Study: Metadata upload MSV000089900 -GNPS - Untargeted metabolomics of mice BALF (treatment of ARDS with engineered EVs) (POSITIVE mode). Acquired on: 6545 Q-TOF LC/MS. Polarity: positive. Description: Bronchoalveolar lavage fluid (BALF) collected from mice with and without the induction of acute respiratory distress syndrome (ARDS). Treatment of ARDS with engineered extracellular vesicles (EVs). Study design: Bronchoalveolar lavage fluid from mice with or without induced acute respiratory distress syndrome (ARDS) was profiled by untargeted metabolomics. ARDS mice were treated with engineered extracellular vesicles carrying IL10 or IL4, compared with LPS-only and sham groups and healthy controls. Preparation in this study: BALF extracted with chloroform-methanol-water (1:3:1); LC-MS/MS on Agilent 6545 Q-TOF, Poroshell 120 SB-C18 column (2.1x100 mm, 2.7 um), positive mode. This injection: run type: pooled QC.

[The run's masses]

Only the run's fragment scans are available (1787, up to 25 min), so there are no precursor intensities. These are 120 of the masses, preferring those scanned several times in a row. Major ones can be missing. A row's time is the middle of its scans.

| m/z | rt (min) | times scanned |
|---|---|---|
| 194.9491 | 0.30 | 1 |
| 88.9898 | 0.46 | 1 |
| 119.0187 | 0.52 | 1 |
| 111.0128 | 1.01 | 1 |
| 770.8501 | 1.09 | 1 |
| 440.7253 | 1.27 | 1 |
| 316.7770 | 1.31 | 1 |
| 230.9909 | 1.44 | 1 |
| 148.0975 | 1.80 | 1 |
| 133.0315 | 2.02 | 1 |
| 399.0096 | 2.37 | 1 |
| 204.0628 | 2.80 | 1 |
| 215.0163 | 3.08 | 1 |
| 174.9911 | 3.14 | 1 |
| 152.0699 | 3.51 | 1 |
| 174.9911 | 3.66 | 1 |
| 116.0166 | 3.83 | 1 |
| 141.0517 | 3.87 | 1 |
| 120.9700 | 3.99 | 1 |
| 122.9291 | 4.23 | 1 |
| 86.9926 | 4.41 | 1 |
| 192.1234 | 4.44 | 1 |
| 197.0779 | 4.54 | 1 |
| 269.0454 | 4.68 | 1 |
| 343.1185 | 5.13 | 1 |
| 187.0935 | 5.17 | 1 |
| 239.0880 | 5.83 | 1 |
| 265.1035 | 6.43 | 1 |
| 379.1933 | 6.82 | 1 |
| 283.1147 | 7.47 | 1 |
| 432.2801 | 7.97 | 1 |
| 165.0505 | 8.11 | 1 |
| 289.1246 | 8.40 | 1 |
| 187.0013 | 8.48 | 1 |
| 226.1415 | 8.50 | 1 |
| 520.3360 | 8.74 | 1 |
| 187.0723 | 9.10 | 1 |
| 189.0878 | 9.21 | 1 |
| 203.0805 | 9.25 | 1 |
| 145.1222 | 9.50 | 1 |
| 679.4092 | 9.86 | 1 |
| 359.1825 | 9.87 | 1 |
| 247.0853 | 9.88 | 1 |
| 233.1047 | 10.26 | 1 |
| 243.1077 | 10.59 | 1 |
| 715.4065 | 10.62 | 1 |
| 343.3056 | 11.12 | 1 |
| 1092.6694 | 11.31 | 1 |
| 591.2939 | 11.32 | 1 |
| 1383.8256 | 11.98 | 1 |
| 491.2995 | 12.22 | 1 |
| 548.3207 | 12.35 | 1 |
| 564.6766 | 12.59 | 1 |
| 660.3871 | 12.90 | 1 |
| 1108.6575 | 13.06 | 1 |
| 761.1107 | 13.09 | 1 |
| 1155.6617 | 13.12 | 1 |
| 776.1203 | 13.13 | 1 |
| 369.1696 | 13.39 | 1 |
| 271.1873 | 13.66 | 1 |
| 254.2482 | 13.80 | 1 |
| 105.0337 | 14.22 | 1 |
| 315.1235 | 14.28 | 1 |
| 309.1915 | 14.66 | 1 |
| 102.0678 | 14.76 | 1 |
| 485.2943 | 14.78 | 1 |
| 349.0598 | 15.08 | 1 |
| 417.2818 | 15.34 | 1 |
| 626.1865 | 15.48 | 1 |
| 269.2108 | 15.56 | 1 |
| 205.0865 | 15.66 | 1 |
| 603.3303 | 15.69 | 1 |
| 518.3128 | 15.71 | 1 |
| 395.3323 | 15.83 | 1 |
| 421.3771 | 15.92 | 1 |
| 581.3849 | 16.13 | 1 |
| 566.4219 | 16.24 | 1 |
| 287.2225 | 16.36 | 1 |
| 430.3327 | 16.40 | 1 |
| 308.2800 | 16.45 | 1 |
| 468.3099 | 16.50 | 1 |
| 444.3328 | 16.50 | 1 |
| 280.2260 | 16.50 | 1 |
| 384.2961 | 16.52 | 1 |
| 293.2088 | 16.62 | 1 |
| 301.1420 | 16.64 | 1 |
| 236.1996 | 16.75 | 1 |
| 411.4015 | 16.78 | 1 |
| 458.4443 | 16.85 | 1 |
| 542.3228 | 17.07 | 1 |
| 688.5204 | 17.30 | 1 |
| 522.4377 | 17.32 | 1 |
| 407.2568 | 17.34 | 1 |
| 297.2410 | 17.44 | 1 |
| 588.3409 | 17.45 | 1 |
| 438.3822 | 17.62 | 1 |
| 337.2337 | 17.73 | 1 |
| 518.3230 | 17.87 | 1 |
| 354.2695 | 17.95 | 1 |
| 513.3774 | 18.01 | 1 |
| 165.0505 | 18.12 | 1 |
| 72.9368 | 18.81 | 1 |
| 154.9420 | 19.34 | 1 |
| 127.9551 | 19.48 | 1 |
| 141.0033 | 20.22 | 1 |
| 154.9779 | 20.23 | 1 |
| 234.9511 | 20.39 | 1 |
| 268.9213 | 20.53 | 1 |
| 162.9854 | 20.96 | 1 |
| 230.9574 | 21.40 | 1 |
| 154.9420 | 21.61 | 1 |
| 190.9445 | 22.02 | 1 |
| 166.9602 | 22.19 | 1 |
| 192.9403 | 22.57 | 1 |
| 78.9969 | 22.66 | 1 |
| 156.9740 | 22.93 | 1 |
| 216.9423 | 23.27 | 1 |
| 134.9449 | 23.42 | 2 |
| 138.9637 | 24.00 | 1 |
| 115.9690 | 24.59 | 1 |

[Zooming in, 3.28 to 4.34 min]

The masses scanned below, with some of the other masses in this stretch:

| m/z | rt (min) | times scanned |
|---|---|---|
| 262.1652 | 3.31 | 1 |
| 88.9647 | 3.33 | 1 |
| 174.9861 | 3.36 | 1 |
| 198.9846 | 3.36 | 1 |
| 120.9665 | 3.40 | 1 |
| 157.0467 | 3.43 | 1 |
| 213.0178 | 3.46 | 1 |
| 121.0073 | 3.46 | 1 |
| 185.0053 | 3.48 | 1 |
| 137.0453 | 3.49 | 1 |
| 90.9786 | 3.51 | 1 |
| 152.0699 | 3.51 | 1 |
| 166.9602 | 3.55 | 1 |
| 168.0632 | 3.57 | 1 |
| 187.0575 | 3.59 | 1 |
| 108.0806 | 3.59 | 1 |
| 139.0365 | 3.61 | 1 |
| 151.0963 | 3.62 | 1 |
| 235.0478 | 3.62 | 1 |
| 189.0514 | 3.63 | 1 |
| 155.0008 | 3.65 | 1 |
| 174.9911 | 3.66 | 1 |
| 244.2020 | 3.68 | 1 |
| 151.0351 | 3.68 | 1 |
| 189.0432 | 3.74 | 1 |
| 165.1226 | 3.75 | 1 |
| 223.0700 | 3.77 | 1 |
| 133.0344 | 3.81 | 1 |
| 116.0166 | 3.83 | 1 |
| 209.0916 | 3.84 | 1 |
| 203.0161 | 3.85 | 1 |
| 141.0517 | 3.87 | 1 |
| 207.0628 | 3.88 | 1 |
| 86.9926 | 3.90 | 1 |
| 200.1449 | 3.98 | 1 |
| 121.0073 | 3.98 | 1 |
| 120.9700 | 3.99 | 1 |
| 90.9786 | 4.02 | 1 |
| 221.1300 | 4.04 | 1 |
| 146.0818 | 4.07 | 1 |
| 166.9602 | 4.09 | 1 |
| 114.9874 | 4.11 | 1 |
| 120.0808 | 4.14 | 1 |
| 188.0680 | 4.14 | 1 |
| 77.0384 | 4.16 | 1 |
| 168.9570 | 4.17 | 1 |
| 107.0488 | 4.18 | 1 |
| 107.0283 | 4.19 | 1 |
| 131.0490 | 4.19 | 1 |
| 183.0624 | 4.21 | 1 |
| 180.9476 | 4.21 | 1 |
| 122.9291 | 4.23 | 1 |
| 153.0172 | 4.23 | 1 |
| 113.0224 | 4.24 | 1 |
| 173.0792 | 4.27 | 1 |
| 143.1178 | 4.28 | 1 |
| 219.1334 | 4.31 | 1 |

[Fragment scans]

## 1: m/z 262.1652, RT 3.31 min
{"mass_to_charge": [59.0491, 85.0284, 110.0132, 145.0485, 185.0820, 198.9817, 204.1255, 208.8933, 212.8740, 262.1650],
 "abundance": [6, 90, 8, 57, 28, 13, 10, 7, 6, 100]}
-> The ion is C12H24NO5+. (p = 0.97). Likely class: Fatty Acyls. A better scan would help confirm this.
Assigned peaks:
- 59.0491 = C3H7O+
- 85.0284 = C4H5O2+ (C8H19NO3 lost)
- 145.0485 = C6H9O4+ (C6H15NO lost)
- 262.1650 = C12H24NO5+ (precursor)

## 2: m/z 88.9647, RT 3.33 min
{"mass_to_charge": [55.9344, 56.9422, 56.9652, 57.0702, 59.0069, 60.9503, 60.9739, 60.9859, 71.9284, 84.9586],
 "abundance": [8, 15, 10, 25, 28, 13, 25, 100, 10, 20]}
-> Likely inorganic or metal-containing ion. (p = 0.80)

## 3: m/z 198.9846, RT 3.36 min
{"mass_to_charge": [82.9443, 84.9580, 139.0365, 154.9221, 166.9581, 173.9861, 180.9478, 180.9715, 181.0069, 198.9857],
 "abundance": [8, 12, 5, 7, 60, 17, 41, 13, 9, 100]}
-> Likely inorganic or metal-containing ion. (p = 0.80)

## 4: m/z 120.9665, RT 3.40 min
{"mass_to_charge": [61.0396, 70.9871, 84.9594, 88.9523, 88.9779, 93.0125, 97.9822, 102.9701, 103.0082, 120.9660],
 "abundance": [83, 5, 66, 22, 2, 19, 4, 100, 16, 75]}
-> Likely inorganic or metal-containing ion. (p = 0.80)

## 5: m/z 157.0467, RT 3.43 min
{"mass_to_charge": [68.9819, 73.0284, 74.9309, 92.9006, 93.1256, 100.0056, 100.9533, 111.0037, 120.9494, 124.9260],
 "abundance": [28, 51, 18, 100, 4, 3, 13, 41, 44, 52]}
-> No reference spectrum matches. No confident formula. Mass differences fit C2H6O to 111.0037.

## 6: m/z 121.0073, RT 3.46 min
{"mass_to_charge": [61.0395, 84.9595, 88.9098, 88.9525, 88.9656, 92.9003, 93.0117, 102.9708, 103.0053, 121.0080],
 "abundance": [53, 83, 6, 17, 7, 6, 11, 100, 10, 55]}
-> Likely inorganic or metal-containing ion. (p = 0.80)

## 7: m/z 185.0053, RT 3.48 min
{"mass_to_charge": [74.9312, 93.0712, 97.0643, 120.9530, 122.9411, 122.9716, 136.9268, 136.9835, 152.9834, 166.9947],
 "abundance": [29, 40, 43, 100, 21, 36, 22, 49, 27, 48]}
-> Likely inorganic or metal-containing ion. A better scan would help confirm this. (p = 0.78)

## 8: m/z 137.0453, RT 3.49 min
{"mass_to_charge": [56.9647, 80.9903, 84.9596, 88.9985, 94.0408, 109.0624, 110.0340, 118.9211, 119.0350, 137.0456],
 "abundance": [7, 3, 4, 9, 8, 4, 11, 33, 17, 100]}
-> Likely formula C5H4N4O ([M+H]+, ion C5H5N4O+).

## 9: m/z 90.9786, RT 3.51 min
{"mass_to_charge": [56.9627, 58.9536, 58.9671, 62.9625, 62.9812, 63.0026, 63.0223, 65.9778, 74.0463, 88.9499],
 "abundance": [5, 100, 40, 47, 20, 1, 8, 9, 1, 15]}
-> Likely salt cluster ion. (p = 0.80)

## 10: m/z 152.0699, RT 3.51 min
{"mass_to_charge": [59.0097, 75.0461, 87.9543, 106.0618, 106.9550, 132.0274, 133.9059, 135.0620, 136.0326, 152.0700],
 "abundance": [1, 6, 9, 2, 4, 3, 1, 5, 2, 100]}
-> Ion formula probably C8H10NO2+.

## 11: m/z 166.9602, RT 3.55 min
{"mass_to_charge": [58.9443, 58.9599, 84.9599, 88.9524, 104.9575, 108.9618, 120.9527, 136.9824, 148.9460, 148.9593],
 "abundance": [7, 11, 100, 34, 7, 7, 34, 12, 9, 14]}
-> Likely inorganic or metal-containing ion. (p = 0.80)

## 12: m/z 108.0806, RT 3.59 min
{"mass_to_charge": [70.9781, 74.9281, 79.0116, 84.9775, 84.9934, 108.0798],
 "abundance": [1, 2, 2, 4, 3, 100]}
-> Ion formula probably C7H10N+.

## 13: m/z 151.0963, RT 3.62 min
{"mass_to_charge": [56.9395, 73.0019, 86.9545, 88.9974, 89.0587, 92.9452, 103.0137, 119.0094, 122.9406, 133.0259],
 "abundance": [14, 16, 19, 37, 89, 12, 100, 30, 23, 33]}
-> Likely formula C6H14O4 ([M+H]+, ion C6H15O4+). Some main peaks are unassigned, so the spectrum may be mixed.

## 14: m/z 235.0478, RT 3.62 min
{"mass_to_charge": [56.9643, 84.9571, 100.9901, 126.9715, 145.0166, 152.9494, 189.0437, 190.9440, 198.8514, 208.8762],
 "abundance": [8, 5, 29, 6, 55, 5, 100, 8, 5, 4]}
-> Reads as calcium adduct ion (CaC7H15O6+). (p = 0.58)

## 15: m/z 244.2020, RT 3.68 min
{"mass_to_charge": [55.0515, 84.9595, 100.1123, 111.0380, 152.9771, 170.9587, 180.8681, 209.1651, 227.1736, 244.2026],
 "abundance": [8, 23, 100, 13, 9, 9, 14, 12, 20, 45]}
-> Ion formula probably C12H26N3O2+. (p = 0.57).
Assigned peaks:
- 100.1123 = C6H14N+ (C6H12N2O2 lost)
- 209.1651 = C12H21N2O+ (H2O + NH3 lost)
- 227.1736 = C12H23N2O2+ (NH3 lost)
- 244.2026 = C12H26N3O2+ (precursor)

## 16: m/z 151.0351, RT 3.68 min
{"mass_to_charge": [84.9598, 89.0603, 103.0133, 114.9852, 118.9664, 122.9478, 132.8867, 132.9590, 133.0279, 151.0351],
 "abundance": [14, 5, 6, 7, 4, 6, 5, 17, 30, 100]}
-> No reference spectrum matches. No confident formula.

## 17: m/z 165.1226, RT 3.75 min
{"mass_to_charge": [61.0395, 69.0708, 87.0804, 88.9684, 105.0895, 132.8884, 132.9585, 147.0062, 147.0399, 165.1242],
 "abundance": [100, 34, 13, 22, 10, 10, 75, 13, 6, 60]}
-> Ion formula probably C6H17N2O3+. (p = 0.76).
Assigned peaks:
- 69.0708 = C5H9+
- 87.0804 = C5H11O+ (CH6N2O2 lost)
- 105.0895 = C5H13O2+ (CH4N2O lost)
- 165.1242 = C6H17N2O3+ (precursor)

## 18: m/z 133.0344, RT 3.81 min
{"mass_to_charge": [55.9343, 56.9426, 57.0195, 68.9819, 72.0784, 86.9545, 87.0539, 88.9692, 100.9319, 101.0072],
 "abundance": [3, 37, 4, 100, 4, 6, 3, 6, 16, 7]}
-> Reads as magnesium adduct ion (MgC3H9O4+). (p = 0.74)

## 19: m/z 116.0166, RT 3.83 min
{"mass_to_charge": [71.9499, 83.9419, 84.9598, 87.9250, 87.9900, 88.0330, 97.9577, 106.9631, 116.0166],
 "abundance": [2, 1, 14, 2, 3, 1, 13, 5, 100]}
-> Ion formula probably C4H6NOS+.

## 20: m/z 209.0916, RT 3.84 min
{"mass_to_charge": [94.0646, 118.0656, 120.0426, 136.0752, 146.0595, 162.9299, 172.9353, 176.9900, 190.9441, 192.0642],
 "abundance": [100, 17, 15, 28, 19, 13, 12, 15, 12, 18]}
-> [M+H]+ of C10H12N2O3; best candidate, uncertain: Kynurenine, Nc1ccccc1C(=O)CC(N)C(=O)O. (p = 0.56). Likely class: Organooxygen compounds.
Assigned peaks:
- 94.0646 = C6H8N+ (C4H5NO3 lost)
- 118.0656 = C8H8N+ (C2H5NO3 lost)
- 136.0752 = C8H10NO+ (C2H3NO2 lost)
- 146.0595 = C9H8NO+ (CH5NO2 lost)
- 192.0642 = C10H10NO3+ (NH3 lost)
Possible structures for C10H12N2O3 [M+H]+ (probability):
- 0.56 Kynurenine, Nc1ccccc1C(=O)CC(N)C(=O)O
- 0.44 something else

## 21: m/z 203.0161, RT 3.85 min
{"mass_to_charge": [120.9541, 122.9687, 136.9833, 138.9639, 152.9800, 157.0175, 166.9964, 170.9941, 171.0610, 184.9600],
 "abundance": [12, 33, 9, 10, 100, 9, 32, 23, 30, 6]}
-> Likely inorganic or metal-containing ion. (p = 0.80)

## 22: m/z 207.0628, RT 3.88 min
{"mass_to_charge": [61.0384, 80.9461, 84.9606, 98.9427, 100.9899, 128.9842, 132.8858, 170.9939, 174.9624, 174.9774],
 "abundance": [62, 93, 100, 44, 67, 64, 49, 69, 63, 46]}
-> Ion formula probably C9H12NaO4+. This spectrum alone may not be enough to confirm it. Some main peaks are unassigned, so the spectrum may be mixed.

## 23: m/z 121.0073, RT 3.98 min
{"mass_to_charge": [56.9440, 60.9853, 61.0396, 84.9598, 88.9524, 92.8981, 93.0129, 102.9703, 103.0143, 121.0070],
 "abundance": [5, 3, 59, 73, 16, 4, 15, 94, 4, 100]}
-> Likely inorganic or metal-containing ion. (p = 0.80)

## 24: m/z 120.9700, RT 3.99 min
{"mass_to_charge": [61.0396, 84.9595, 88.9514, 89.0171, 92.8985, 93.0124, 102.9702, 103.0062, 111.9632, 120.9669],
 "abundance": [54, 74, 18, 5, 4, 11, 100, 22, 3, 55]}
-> Likely inorganic or metal-containing ion. (p = 0.80)

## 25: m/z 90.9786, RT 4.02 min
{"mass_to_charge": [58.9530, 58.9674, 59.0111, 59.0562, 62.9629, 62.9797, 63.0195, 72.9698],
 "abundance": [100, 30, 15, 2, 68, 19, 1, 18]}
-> Likely salt cluster ion. (p = 0.80)

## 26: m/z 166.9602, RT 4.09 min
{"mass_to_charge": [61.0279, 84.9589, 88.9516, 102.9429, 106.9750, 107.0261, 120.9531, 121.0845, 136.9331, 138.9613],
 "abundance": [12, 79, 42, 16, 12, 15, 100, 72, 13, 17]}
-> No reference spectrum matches. No confident formula. Mass differences fit CH2O2 to 120.9531, CH2O2 + H2O to 102.9429.

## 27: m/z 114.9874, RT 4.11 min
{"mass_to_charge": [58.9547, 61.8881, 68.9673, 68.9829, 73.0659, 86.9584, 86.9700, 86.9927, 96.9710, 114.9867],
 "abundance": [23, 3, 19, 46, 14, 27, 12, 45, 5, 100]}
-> Likely inorganic or metal-containing ion. A better scan would help confirm this. (p = 0.74)

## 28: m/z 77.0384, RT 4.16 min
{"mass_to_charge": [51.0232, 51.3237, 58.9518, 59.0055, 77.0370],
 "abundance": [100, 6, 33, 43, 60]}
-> Ion formula probably C6H5+. A better scan would help confirm this. (p = 0.83).
Assigned peaks:
- 51.0232 = C4H3+ (C2H2 lost)
- 77.0370 = C6H5+ (precursor)

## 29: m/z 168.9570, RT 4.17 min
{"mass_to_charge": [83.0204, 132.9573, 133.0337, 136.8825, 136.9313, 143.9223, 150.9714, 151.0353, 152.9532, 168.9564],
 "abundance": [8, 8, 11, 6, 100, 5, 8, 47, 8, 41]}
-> Likely inorganic or metal-containing ion. A better scan would help confirm this. (p = 0.78)

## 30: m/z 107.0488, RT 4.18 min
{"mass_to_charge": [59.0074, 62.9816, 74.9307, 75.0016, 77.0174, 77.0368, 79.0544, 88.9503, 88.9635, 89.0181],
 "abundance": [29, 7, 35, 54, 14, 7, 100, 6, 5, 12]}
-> Ion formula probably C7H7O+. Some main peaks are unassigned, so the spectrum may be mixed.

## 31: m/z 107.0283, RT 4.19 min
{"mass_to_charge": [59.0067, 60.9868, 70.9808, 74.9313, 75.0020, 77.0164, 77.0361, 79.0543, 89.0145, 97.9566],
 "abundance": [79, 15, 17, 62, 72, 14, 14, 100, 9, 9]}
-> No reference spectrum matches. No confident formula. Mass differences fit CH2O to 77.0164, CH4O to 75.0020, C2H6O to 60.9868.

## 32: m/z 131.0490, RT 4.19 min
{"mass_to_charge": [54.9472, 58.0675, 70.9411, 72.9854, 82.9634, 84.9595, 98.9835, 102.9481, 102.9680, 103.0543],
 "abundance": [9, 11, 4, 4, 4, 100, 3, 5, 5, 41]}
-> The ion is C9H7O+. A better scan would help confirm this. Some main peaks are unassigned, so the spectrum may be mixed.

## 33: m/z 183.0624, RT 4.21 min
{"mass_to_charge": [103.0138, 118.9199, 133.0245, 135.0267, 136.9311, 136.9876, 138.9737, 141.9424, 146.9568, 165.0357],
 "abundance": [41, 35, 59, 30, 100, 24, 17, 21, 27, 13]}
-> Likely inorganic or metal-containing ion. A better scan would help confirm this. (p = 0.78)

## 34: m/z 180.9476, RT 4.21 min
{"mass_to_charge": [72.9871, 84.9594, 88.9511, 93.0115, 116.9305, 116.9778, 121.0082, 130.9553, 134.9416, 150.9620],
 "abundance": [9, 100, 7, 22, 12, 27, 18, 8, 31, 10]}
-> Likely inorganic or metal-containing ion. (p = 0.80)

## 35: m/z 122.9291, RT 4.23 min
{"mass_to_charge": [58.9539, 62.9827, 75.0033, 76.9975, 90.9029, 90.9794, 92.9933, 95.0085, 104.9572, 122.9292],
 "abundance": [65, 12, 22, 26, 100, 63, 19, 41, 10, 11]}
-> Likely inorganic or metal-containing ion. (p = 0.80)

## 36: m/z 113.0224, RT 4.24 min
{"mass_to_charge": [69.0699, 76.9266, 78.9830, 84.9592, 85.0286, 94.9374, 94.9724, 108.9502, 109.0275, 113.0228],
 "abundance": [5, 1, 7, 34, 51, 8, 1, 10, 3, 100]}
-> Likely formula C5H4O3 ([M+H]+, ion C5H5O3+).

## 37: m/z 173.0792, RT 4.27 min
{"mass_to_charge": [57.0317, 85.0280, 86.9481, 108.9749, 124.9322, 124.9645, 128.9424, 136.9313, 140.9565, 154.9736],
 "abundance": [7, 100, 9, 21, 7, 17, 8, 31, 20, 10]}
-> Likely inorganic or metal-containing ion. A better scan would help confirm this. (p = 0.76)

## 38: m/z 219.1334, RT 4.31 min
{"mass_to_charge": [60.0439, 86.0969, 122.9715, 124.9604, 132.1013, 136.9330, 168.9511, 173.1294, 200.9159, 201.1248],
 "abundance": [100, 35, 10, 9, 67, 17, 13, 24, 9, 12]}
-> Tentatively Serylleucine, CC(C)CC(NC(=O)C(N)CO)C(=O)O or a related isomer (C9H18N2O4, [M+H]+). (p = 0.69). Likely class: Carboxylic acids and derivatives. A better scan would help confirm this.
Assigned peaks:
- 60.0439 = C2H6NO+ (C7H13NO3 lost)
- 86.0969 = C5H12N+ (C4H7NO4 lost)
- 132.1013 = C6H14NO2+ (C3H5NO2 lost)
- 173.1294 = C8H17N2O2+ (CH2O2 lost)
Possible structures for C9H18N2O4 [M+H]+ (probability):
- 0.35 Serylleucine, CC(C)CC(NC(=O)C(N)CO)C(=O)O
- 0.03 CCC(C)C(NC(=O)CNCO)C(=O)O (in silico)
- 0.62 something else

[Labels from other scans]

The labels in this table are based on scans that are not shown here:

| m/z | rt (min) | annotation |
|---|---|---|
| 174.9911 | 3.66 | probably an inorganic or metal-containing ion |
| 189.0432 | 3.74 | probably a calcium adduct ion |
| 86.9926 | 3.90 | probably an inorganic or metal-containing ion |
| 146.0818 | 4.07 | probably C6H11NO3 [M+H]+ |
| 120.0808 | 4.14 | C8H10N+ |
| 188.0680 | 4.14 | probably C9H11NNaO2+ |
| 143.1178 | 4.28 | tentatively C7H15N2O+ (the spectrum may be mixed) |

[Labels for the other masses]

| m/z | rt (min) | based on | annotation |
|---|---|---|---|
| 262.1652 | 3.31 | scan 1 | probably C12H24NO5+ |
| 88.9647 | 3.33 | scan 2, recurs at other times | probably an inorganic or metal-containing ion (perhaps background, or a peak's tail) |
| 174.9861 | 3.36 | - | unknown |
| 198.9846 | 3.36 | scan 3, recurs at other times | probably an inorganic or metal-containing ion (perhaps background, or a peak's tail) |
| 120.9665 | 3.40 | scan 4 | probably an inorganic or metal-containing ion |
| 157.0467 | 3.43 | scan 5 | unknown |
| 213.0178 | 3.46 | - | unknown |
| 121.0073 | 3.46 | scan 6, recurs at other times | probably an inorganic or metal-containing ion (perhaps background, or a peak's tail) |
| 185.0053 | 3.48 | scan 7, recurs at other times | probably an inorganic or metal-containing ion (perhaps background, or a peak's tail) |
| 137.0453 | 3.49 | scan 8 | probably C5H4N4O [M+H]+ |
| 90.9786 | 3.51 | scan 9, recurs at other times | probably a salt cluster ion (perhaps background, or a peak's tail) |
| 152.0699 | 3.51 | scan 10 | tentatively C8H10NO2+ |
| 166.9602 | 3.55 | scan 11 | probably an inorganic or metal-containing ion |
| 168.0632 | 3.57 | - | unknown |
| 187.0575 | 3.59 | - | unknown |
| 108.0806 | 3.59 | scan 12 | tentatively C7H10N+ |
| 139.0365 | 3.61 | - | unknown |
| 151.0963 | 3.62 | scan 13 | probably C6H14O4 [M+H]+ (the spectrum may be mixed) |
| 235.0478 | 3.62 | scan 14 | probably a calcium adduct ion |
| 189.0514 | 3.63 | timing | probably [M+K]+ of the molecule that gives 151.0963 (C6H14O4) |
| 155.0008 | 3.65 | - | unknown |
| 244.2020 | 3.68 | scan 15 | tentatively C12H26N3O2+ |
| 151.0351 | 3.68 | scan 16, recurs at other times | unknown (perhaps background, or a peak's tail) |
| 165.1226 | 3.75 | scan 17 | tentatively C6H17N2O3+ |
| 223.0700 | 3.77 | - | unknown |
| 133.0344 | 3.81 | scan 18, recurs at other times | probably a magnesium adduct ion (perhaps background, or a peak's tail) |
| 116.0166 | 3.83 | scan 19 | tentatively C4H6NOS+ |
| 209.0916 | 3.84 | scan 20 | tentatively Kynurenine, C10H12N2O3 [M+H]+ |
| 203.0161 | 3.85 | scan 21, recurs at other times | probably an inorganic or metal-containing ion (perhaps background, or a peak's tail) |
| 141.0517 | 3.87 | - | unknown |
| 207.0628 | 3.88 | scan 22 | tentatively C9H12NaO4+ (the spectrum may be mixed) |
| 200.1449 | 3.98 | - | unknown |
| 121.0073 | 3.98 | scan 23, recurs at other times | probably an inorganic or metal-containing ion (perhaps background, or a peak's tail) |
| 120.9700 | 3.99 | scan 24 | probably an inorganic or metal-containing ion |
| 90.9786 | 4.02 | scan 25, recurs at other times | probably a salt cluster ion (perhaps background, or a peak's tail) |
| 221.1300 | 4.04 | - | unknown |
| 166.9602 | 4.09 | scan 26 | unknown |
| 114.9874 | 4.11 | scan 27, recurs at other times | probably an inorganic or metal-containing ion (perhaps background, or a peak's tail) |
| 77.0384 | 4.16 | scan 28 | tentatively C6H5+ |
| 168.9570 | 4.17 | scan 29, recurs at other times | probably an inorganic or metal-containing ion (perhaps background, or a peak's tail) |
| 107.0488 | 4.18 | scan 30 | tentatively C7H7O+ (the spectrum may be mixed) |
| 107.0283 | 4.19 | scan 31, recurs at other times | unknown (perhaps background, or a peak's tail) |
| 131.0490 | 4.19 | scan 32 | probably C9H7O+ (the spectrum may be mixed) |
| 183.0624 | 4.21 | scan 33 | probably an inorganic or metal-containing ion |
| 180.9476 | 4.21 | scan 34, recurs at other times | probably an inorganic or metal-containing ion (perhaps background, or a peak's tail) |
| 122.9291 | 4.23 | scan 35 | probably an inorganic or metal-containing ion |
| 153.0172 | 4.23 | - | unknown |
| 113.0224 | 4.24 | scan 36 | probably C5H4O3 [M+H]+ |
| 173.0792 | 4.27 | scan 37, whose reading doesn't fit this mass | unknown |
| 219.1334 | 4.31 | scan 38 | tentatively Serylleucine or an isomer, C9H18N2O4 [M+H]+ |

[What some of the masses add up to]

- At 3.62 min, 2 masses probably come from one molecule, C6H14O4: 151.0963 [M+H]+ and 189.0514 [M+K]+.